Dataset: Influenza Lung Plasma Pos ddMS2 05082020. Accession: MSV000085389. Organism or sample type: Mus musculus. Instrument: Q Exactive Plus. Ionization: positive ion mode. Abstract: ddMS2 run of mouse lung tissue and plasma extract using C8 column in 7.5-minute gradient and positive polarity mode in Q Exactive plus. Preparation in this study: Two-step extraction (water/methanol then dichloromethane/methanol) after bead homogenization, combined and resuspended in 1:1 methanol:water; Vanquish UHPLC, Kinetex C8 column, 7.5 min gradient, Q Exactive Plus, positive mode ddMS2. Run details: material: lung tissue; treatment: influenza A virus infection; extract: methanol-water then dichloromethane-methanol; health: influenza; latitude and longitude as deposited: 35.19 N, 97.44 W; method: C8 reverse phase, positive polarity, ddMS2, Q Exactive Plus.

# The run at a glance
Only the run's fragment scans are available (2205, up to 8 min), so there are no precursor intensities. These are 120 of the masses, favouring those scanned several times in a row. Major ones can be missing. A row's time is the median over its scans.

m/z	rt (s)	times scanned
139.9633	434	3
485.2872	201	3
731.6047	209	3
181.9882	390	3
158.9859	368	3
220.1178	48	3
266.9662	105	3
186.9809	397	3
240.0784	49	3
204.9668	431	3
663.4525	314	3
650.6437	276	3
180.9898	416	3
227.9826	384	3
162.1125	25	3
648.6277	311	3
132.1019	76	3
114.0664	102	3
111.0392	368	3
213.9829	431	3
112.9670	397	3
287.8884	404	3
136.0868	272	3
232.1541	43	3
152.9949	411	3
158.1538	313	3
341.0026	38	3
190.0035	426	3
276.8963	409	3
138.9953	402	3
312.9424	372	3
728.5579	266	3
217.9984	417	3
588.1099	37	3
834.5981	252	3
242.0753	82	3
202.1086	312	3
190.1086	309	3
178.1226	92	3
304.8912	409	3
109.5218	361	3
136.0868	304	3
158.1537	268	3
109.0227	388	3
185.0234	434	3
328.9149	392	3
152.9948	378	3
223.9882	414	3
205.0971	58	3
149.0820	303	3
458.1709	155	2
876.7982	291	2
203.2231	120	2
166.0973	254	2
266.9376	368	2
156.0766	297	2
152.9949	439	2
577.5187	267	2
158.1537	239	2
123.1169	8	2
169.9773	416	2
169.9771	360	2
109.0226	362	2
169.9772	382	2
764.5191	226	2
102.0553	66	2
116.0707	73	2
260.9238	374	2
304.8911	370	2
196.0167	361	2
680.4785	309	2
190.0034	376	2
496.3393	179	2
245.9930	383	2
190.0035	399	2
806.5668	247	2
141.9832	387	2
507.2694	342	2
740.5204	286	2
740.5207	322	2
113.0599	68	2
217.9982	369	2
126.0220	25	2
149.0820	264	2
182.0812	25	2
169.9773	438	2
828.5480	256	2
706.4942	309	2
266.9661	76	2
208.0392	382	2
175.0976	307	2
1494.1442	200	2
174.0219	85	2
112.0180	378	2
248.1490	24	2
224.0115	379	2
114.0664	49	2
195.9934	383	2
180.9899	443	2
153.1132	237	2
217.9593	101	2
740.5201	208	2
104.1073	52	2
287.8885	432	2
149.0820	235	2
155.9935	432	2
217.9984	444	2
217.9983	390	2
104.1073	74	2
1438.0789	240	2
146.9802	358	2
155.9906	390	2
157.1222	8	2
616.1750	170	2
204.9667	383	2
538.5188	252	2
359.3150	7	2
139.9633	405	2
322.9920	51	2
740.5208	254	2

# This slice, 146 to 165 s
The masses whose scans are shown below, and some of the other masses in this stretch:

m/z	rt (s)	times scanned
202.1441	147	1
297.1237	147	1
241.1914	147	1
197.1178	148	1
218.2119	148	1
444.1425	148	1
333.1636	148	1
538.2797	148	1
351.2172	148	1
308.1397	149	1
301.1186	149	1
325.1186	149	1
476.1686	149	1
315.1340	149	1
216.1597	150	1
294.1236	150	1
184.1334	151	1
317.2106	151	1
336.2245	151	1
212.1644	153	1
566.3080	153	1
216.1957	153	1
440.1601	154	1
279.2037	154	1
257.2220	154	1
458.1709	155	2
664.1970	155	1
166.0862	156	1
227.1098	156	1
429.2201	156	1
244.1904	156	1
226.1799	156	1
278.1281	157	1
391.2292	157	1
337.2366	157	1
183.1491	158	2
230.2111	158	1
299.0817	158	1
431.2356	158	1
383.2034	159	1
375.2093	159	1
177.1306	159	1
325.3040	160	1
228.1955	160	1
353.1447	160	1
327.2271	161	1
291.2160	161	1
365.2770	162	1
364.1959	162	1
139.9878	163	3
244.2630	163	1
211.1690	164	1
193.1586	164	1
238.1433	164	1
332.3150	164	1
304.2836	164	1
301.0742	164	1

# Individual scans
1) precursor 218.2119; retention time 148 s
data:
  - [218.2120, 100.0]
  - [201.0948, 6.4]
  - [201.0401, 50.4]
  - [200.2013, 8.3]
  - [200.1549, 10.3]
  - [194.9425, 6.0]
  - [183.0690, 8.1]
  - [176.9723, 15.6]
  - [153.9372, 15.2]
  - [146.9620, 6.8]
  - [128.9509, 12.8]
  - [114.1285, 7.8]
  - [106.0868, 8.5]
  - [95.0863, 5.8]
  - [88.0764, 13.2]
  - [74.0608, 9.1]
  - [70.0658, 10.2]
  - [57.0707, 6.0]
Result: C12H28NO2+; most likely C12H27NO2 as [M+H]+. No structure assigned.

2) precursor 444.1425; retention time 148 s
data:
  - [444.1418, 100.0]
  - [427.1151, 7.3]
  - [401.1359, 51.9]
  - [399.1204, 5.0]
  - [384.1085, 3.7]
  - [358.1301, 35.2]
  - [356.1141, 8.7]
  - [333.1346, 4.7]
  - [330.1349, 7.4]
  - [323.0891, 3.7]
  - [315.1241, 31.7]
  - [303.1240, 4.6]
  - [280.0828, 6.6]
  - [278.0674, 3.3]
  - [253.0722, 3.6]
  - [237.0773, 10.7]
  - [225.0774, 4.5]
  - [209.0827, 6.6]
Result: Reads as metal adduct ion.

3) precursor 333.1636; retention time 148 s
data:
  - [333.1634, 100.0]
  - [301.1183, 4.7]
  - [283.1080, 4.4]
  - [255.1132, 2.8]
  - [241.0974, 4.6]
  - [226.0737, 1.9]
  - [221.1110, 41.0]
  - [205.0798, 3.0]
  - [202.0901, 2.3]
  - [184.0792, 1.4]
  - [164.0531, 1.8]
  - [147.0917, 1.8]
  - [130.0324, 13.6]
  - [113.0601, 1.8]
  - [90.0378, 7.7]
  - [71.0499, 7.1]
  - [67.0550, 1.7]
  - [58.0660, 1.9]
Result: Small ions: 71.0499 C4H7O+. Ranked ion formulas (unconfirmed): C18H25N2O2S+ 0.50.

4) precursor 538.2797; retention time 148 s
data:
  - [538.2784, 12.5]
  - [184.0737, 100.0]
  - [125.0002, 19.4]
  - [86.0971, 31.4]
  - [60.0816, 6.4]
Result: Ranked ion formulas (unconfirmed): C26H45NNaO7S+ 0.53. Top candidate: [M+Na]+ of C26H45NO7S. Under C26H45NNaO7S+: fragments: 86.0971 C5H12N+, 60.0816 C3H10N+.

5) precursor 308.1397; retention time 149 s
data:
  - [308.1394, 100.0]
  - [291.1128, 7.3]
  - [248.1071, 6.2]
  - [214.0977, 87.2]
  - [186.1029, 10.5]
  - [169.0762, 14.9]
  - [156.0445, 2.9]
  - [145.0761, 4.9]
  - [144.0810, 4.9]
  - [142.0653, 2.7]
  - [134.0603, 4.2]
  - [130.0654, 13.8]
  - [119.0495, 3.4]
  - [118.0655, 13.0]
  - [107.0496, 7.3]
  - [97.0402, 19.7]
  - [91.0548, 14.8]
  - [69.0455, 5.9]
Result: C18H18N3O2+; most likely C18H17N3O2 as [M+H]+. No structure assigned.
Fragment ions: 69.0455: C3H5N2+ | 91.0548: C7H7+ | 97.0402: C4H5N2O+ | 107.0496: C7H7O+ | 118.0655: C8H8N+ | 130.0654: C9H8N+ | 134.0603: C8H8NO+ | 144.0810: C10H10N+ | 145.0761: C9H9N2+ | 169.0762: C11H9N2+ | 186.1029: C11H12N3+ | 214.0977: C12H12N3O+ loss of C6H6O | 248.1071: C17H14NO+ loss of CH4N2O | 308.1394: C18H18N3O2+ (precursor)

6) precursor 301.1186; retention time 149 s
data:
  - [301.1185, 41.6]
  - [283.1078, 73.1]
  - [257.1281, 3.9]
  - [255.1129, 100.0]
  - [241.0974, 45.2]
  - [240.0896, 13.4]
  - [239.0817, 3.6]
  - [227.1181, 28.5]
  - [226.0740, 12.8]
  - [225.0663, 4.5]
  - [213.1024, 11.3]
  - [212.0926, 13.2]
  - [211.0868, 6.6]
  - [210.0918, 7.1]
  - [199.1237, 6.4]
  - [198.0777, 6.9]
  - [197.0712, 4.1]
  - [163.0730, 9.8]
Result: C16H17N2O4+; most likely C16H16N2O4 as [M+H]+. No structure assigned.
Fragment ions: 163.0730: C5H11N2O4+ | 197.0712: C12H9N2O+ | 198.0777: C9H12NO4+ | 199.1237: C13H15N2+ | 210.0918: C14H12NO+ loss of C2H5NO3 | 211.0868: C13H11N2O+ loss of C3H6O3 | 212.0926: C10H14NO4+ loss of C6H3N | 213.1024: C13H13N2O+ loss of C3H4O3 | 225.0663: C13H9N2O2+ loss of C3H8O2 | 226.0740: C13H10N2O2+• | 227.1181: C14H15N2O+ loss of C2H2O3 | 240.0896: C14H12N2O2+• | 241.0974: C14H13N2O2+ loss of C2H4O2 | 255.1129: C15H15N2O2+ loss of CH2O2 | 301.1185: C16H17N2O4+ (precursor)

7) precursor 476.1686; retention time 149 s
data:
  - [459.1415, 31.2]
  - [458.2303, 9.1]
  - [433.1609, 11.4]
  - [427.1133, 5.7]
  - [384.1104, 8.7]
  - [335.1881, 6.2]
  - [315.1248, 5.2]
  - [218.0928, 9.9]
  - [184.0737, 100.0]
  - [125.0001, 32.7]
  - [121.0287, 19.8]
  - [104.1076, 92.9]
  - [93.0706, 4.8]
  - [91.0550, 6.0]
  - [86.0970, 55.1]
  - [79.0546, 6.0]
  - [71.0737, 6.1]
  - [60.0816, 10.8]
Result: Small ions: 104.1076 C5H14NO+, 91.0550 C7H7+, 86.0970 C5H12N+, 79.0546 C6H7+, 60.0816 C3H10N+. Ranked ion formulas (unconfirmed): C25H27NNaO7+ 0.11.

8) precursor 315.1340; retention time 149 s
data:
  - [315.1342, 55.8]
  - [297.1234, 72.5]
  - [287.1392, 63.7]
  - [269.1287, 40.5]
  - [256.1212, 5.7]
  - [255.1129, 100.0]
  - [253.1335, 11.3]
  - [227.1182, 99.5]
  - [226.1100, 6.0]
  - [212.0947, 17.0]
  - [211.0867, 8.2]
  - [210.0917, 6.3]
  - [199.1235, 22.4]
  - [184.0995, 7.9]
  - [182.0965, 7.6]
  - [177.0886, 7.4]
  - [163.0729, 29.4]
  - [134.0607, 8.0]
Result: Tentatively C=CC1=C(C)C(=O)NC1=Cc1[nH]c(C=O)c(CCC(=O)O)c1C or a related isomer (C17H18N2O4, [M+H]+). Likely class: Tetrapyrroles and derivatives.
Fragment ions: 134.0607: C8H8NO+ | 163.0729: C5H11N2O4+ | 177.0886: C6H13N2O4+ | 182.0965: C13H12N+ | 199.1235: C13H15N2+ | 210.0917: C14H12NO+ | 211.0867: C13H11N2O+ | 212.0947: C13H12N2O+• | 227.1182: C14H15N2O+ loss of C3H4O3 | 255.1129: C15H15N2O2+ loss of C2H4O2 | 269.1287: C16H17N2O2+ loss of CH2O2 | 287.1392: C16H19N2O3+ loss of CO | 297.1234: C17H17N2O3+ loss of H2O | 315.1342: C17H19N2O4+ (precursor)
Possible structures for C17H18N2O4 [M+H]+ (probability): C=CC1=C(C)C(=O)NC1=Cc1[nH]c(C=O)c(CCC(=O)O)c1C: 41% | C=CC1=C(C)C(=Cc2[nH]c(C=O)c(CCC(=O)O)c2C)NC1=O: 23% | none of these: 36%

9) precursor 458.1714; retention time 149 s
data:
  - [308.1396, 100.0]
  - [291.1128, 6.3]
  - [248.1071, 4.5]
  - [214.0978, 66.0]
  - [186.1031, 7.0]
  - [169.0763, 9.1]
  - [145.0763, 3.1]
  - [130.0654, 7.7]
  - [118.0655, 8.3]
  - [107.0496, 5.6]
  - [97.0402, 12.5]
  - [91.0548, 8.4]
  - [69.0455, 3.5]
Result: Ion formula probably C26H24N3O5+.
Fragment ions: 91.0548: C7H7+ | 97.0402: C4H5N2O+ | 107.0496: C7H7O+ | 118.0655: C8H8N+ | 130.0654: C9H8N+ | 169.0763: C11H9N2+ | 186.1031: C11H12N3+ | 214.0978: C12H12N3O+ | 248.1071: C17H14NO+ | 308.1396: C18H18N3O2+

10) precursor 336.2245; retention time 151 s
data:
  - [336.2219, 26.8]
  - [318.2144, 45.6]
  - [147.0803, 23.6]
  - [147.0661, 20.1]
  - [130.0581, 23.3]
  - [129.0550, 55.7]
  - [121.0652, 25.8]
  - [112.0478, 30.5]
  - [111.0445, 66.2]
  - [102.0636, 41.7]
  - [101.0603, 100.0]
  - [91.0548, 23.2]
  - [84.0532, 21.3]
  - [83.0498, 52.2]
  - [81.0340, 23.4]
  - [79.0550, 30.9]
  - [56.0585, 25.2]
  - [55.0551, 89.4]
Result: Ion formula C20H31O4+; adduct and structure open. What was isolated is the M+1 isotope of that ion.

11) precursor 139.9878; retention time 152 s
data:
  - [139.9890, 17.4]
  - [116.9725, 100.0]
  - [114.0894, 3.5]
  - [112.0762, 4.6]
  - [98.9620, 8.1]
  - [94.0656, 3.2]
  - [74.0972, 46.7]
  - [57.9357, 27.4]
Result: Reads as inorganic or metal-containing ion.

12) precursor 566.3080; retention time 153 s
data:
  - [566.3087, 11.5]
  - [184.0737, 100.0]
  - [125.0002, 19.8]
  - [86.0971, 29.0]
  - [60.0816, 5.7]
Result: Ion formula probably C24H50NNaO10P+. This ion alone may not settle the call.
Fragment ions: 60.0816: C3H10N+ | 86.0971: C5H12N+ | 566.3087: C24H50NNaO10P+ (precursor)

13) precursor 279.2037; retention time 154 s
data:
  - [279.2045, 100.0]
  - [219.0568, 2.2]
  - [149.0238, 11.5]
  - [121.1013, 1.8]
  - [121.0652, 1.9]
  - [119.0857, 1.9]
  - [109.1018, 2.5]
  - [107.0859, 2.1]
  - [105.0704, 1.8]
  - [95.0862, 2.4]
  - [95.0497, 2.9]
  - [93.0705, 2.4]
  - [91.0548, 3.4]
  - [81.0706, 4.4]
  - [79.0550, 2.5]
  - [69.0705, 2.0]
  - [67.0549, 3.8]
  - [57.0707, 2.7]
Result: C14H28N2NaO2+; most likely C14H28N2O2 as [M+Na]+. No structure assigned. Likely class: Fatty Acyls. This ion alone may not settle the call.
Fragment ions: 57.0707: C4H9+ | 67.0549: C5H7+ | 69.0705: C5H9+ | 79.0550: C6H7+ | 81.0706: C6H9+ | 91.0548: C7H7+ | 93.0705: C7H9+ | 95.0497: C6H7O+ | 95.0862: C7H11+ | 105.0704: C8H9+ | 107.0859: C8H11+ | 109.1018: C8H13+ | 119.0857: C9H11+ | 121.0652: C8H9O+ | 121.1013: C9H13+ | 279.2045: C14H28N2NaO2+ (precursor)

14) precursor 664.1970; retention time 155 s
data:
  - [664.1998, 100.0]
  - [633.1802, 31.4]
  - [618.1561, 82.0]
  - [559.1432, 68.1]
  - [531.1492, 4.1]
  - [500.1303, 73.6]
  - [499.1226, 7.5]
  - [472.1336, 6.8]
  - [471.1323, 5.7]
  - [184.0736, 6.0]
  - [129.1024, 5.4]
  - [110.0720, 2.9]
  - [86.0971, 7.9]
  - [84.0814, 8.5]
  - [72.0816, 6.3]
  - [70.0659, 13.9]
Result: Small ions: 86.0971 C5H12N+, 84.0814 C5H10N+, 72.0816 C4H10N+, 70.0659 C4H8N+.

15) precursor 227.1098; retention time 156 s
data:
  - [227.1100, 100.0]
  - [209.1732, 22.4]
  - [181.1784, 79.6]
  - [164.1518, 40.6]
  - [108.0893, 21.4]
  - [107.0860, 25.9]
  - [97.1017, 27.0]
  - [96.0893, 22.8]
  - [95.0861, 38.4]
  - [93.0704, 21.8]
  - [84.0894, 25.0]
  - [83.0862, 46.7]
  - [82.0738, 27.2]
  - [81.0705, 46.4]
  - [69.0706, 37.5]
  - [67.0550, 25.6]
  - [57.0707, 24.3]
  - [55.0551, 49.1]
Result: C12H19O2S+; most likely C12H18O2S as [M+H]+. No structure assigned.
Fragment ions: 55.0551: C4H7+ | 57.0707: C4H9+ | 67.0550: C5H7+ | 69.0706: C5H9+ | 81.0705: C6H9+ | 83.0862: C6H11+ | 93.0704: C7H9+ | 95.0861: C7H11+ | 97.1017: C7H13+ | 107.0860: C8H11+ | 227.1100: C12H19O2S+ (precursor)

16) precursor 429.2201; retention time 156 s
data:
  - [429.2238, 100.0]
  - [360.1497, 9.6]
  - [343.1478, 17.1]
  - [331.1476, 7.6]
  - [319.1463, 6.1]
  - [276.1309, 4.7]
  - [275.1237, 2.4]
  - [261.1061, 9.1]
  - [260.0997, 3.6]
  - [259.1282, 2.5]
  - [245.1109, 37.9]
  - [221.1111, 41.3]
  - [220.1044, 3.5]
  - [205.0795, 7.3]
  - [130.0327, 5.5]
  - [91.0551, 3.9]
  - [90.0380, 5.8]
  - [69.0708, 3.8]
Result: Ranked ion formulas (unconfirmed): C24H33N2O3S+ 0.65. Top candidate: [M+H]+ of C24H32N2O3S. Under C24H33N2O3S+: fragments: 343.1478 C19H23N2O2S+, 331.1476 C18H23N2O2S+, 275.1237 C15H19N2OS+, 261.1061 C14H17N2OS+, 259.1282 C15H19N2S+, 245.1109 C14H17N2S+, 221.1111 C12H17N2S+, 205.0795 C11H13N2S+, 130.0327 C5H8NOS+, 91.0551 C7H7+, 90.0380 C3H8NS+, 69.0708 C5H9+.

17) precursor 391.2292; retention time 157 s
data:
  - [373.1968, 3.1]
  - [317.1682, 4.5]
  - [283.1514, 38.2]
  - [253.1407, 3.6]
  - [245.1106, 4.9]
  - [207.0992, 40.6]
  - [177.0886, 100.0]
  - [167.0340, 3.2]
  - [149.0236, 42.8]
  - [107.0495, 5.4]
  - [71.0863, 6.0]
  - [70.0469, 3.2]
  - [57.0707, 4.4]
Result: Likely Hexa(methoxymethyl)melamine, COCN(COC)c1nc(N(COC)COC)nc(N(COC)COC)n1 (C15H30N6O6, [M+H]+). Likely class: Organonitrogen compounds.
Fragment ions: 57.0707: C4H9+ | 71.0863: C5H11+ | 107.0495: C7H7O+ | 149.0236: C8H5O3+
Possible structures for C15H30N6O6 [M+H]+ (probability): Hexa(methoxymethyl)melamine, COCN(COC)c1nc(N(COC)COC)nc(N(COC)COC)n1: 77% | none of these: 23%

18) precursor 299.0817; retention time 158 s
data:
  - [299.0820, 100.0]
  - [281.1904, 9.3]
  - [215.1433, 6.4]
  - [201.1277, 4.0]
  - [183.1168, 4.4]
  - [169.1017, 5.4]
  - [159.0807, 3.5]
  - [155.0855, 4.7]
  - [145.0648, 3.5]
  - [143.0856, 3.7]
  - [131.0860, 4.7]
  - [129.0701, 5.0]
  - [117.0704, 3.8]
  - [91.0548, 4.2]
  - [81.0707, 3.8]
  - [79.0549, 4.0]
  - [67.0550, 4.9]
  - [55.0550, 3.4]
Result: Small ions: 143.0856 C11H11+, 131.0860 C10H11+, 129.0701 C10H9+, 117.0704 C9H9+, 91.0548 C7H7+, 81.0707 C6H9+, 79.0549 C6H7+, 67.0550 C5H7+, 55.0550 C4H7+.

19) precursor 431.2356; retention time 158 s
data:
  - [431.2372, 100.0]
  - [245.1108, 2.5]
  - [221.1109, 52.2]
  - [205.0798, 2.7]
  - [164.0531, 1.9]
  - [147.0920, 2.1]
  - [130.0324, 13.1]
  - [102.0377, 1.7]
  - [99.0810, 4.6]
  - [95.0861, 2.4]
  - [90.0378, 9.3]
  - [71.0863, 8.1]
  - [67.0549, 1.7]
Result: Ranked ion formulas (unconfirmed): C24H35N2O3S+ 0.68. Top candidate: [M+H]+ of C24H34N2O3S. Under C24H35N2O3S+: assigned product ions: 245.1108 C14H17N2S+, 221.1109 C12H17N2S+, 205.0798 C11H13N2S+, 147.0920 C9H11N2+, 130.0324 C5H8NOS+, 99.0810 C6H11O+, 95.0861 C7H11+, 90.0378 C3H8NS+, 71.0863 C5H11+.

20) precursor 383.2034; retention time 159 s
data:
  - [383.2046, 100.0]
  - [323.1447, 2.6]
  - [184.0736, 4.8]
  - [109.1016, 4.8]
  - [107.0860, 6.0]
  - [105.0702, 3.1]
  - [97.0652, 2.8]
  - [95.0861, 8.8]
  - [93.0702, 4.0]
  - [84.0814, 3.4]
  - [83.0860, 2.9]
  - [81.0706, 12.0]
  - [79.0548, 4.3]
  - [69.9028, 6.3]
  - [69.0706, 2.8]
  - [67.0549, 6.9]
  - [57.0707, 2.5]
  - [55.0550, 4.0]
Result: Small ions: 109.1016 C8H13+, 107.0860 C8H11+, 105.0702 C8H9+, 97.0652 C6H9O+, 95.0861 C7H11+, 93.0702 C7H9+, 84.0814 C5H10N+, 83.0860 C6H11+, 81.0706 C6H9+, 79.0548 C6H7+, 69.0706 C5H9+, 67.0549 C5H7+, 57.0707 C4H9+, 55.0550 C4H7+.

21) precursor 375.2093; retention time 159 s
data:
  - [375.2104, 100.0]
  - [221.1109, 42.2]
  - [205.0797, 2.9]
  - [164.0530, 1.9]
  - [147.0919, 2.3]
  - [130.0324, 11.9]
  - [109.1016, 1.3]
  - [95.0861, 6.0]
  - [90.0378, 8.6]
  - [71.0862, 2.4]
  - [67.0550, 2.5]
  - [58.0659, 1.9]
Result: Ranked ion formulas (unconfirmed): C21H31N2O2S+ 0.86. Top candidate: [M+H]+ of C21H30N2O2S. Under C21H31N2O2S+: fragment formulas: 221.1109 C12H17N2S+, 205.0797 C11H13N2S+, 164.0530 C9H10NS+, 147.0919 C9H11N2+, 130.0324 C5H8NOS+, 95.0861 C7H11+, 90.0378 C3H8NS+, 71.0862 C5H11+, 67.0550 C5H7+, 58.0659 C3H8N+.

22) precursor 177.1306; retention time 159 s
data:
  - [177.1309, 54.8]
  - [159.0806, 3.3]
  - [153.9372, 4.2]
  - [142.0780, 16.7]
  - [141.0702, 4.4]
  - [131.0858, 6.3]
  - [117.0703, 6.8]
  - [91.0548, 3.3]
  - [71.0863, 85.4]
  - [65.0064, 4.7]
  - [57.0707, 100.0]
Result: C9H21OS+; most likely C9H20OS as [M+H]+. No structure assigned.
Fragment ions: 57.0707: C4H9+ | 65.0064: CH5OS+ | 71.0863: C5H11+ | 177.1309: C9H21OS+ (precursor)

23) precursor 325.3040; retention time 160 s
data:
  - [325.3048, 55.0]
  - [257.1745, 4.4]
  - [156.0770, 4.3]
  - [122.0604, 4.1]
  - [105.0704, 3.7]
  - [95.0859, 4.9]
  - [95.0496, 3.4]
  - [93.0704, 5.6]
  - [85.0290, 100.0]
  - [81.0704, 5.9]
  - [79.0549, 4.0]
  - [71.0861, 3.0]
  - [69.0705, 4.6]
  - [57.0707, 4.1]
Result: Small ions: 93.0704 C7H9+, 85.0290 C4H5O2+, 81.0704 C6H9+.

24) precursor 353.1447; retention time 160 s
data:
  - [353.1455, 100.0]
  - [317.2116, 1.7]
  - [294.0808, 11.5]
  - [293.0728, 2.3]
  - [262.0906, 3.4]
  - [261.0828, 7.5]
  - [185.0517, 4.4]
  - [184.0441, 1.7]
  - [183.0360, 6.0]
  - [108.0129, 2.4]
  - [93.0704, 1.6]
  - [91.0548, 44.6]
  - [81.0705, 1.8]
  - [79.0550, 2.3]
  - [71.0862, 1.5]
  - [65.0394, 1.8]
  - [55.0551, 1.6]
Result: Ion formula C25H22P+; adduct and structure open.

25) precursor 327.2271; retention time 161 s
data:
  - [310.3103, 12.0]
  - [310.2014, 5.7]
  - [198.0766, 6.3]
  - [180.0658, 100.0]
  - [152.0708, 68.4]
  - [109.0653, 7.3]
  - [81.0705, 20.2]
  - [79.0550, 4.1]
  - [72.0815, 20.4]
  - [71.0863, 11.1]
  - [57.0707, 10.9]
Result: C17H31N2O4+; most likely C17H27NO4 as [M+NH4]+. No structure assigned.
Fragment ions: 57.0707: C4H9+ | 71.0863: C5H11+ | 72.0815: C4H10N+ | 79.0550: C6H7+ | 81.0705: C6H9+ | 109.0653: C7H9O+ | 152.0708: C8H10NO2+ | 198.0766: C9H12NO4+ | 310.2014: C17H28NO4+ loss of NH3

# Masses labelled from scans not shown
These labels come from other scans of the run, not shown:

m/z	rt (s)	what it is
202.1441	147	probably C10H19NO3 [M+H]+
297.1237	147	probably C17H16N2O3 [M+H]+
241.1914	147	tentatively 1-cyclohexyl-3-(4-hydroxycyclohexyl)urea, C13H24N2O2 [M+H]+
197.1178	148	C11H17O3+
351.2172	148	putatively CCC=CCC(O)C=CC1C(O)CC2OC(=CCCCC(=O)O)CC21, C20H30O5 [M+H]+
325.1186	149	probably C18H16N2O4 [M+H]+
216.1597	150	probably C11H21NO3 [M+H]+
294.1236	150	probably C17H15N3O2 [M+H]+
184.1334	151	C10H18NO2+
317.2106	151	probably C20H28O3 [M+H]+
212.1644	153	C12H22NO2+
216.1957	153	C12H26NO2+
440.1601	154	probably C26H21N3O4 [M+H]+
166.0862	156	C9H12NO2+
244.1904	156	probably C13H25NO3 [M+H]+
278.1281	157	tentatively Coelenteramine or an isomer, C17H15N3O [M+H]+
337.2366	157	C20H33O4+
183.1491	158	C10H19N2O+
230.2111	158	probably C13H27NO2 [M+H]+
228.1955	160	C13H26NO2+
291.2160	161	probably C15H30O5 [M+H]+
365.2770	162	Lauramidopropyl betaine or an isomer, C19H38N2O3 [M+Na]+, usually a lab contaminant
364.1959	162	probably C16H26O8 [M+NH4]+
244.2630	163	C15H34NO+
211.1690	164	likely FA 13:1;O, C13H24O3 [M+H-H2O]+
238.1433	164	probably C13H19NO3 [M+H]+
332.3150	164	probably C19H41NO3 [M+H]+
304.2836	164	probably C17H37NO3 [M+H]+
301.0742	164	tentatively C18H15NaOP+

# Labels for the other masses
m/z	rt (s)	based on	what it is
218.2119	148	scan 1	probably C12H27NO2 [M+H]+
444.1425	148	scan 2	probably a metal adduct ion
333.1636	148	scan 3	unknown
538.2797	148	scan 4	unknown
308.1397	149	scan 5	probably C18H17N3O2 [M+H]+
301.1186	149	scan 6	probably C16H16N2O4 [M+H]+
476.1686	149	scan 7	unknown
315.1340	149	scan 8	tentatively C=CC1=C(C)C(=O)NC1=Cc1[nH]c(C=O)c(CCC(=O)O)c1C or an isomer, C17H18N2O4 [M+H]+
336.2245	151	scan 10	perhaps an isotope peak of C20H31O4+
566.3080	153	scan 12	tentatively C24H50NNaO10P+
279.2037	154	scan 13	probably C14H28N2O2 [M+Na]+
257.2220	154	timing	probably [M+H]+ of the molecule that gives 279.2037 (C14H28N2O2)
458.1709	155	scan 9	tentatively C26H24N3O5+
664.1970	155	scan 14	unknown
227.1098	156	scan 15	probably C12H18O2S [M+H]+
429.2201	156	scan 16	unknown
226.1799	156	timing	probably [M+H-H2O]+ of the molecule that gives 244.1904 (C13H25NO3)
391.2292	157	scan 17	likely Hexa(methoxymethyl)melamine, C15H30N6O6 [M+H]+, usually a lab contaminant
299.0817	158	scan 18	unknown
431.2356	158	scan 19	unknown
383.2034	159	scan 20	unknown
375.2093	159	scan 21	unknown
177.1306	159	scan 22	probably C9H20OS [M+H]+
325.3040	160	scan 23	unknown
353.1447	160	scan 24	probably C25H22P+
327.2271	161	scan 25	probably C17H27NO4 [M+NH4]+
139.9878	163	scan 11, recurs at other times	probably an inorganic or metal-containing ion (perhaps background, or a peak's tail)
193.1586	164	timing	probably [M+H-2H2O]+ of the molecule that gives 211.1690 (likely FA 13:1;O)

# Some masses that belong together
- At 154 s, 2 masses probably come from one molecule, C14H28N2O2: 279.2037 [M+Na]+ and 257.2220 [M+H]+.
- At 156 s, 2 masses probably come from one molecule, C13H25NO3: 244.1904 [M+H]+ and 226.1799 [M+H-H2O]+.
- At 164 s, 2 masses probably come from one molecule, likely FA 13:1;O (C13H24O3): 211.1690 [M+H-H2O]+ and 193.1586 [M+H-2H2O]+.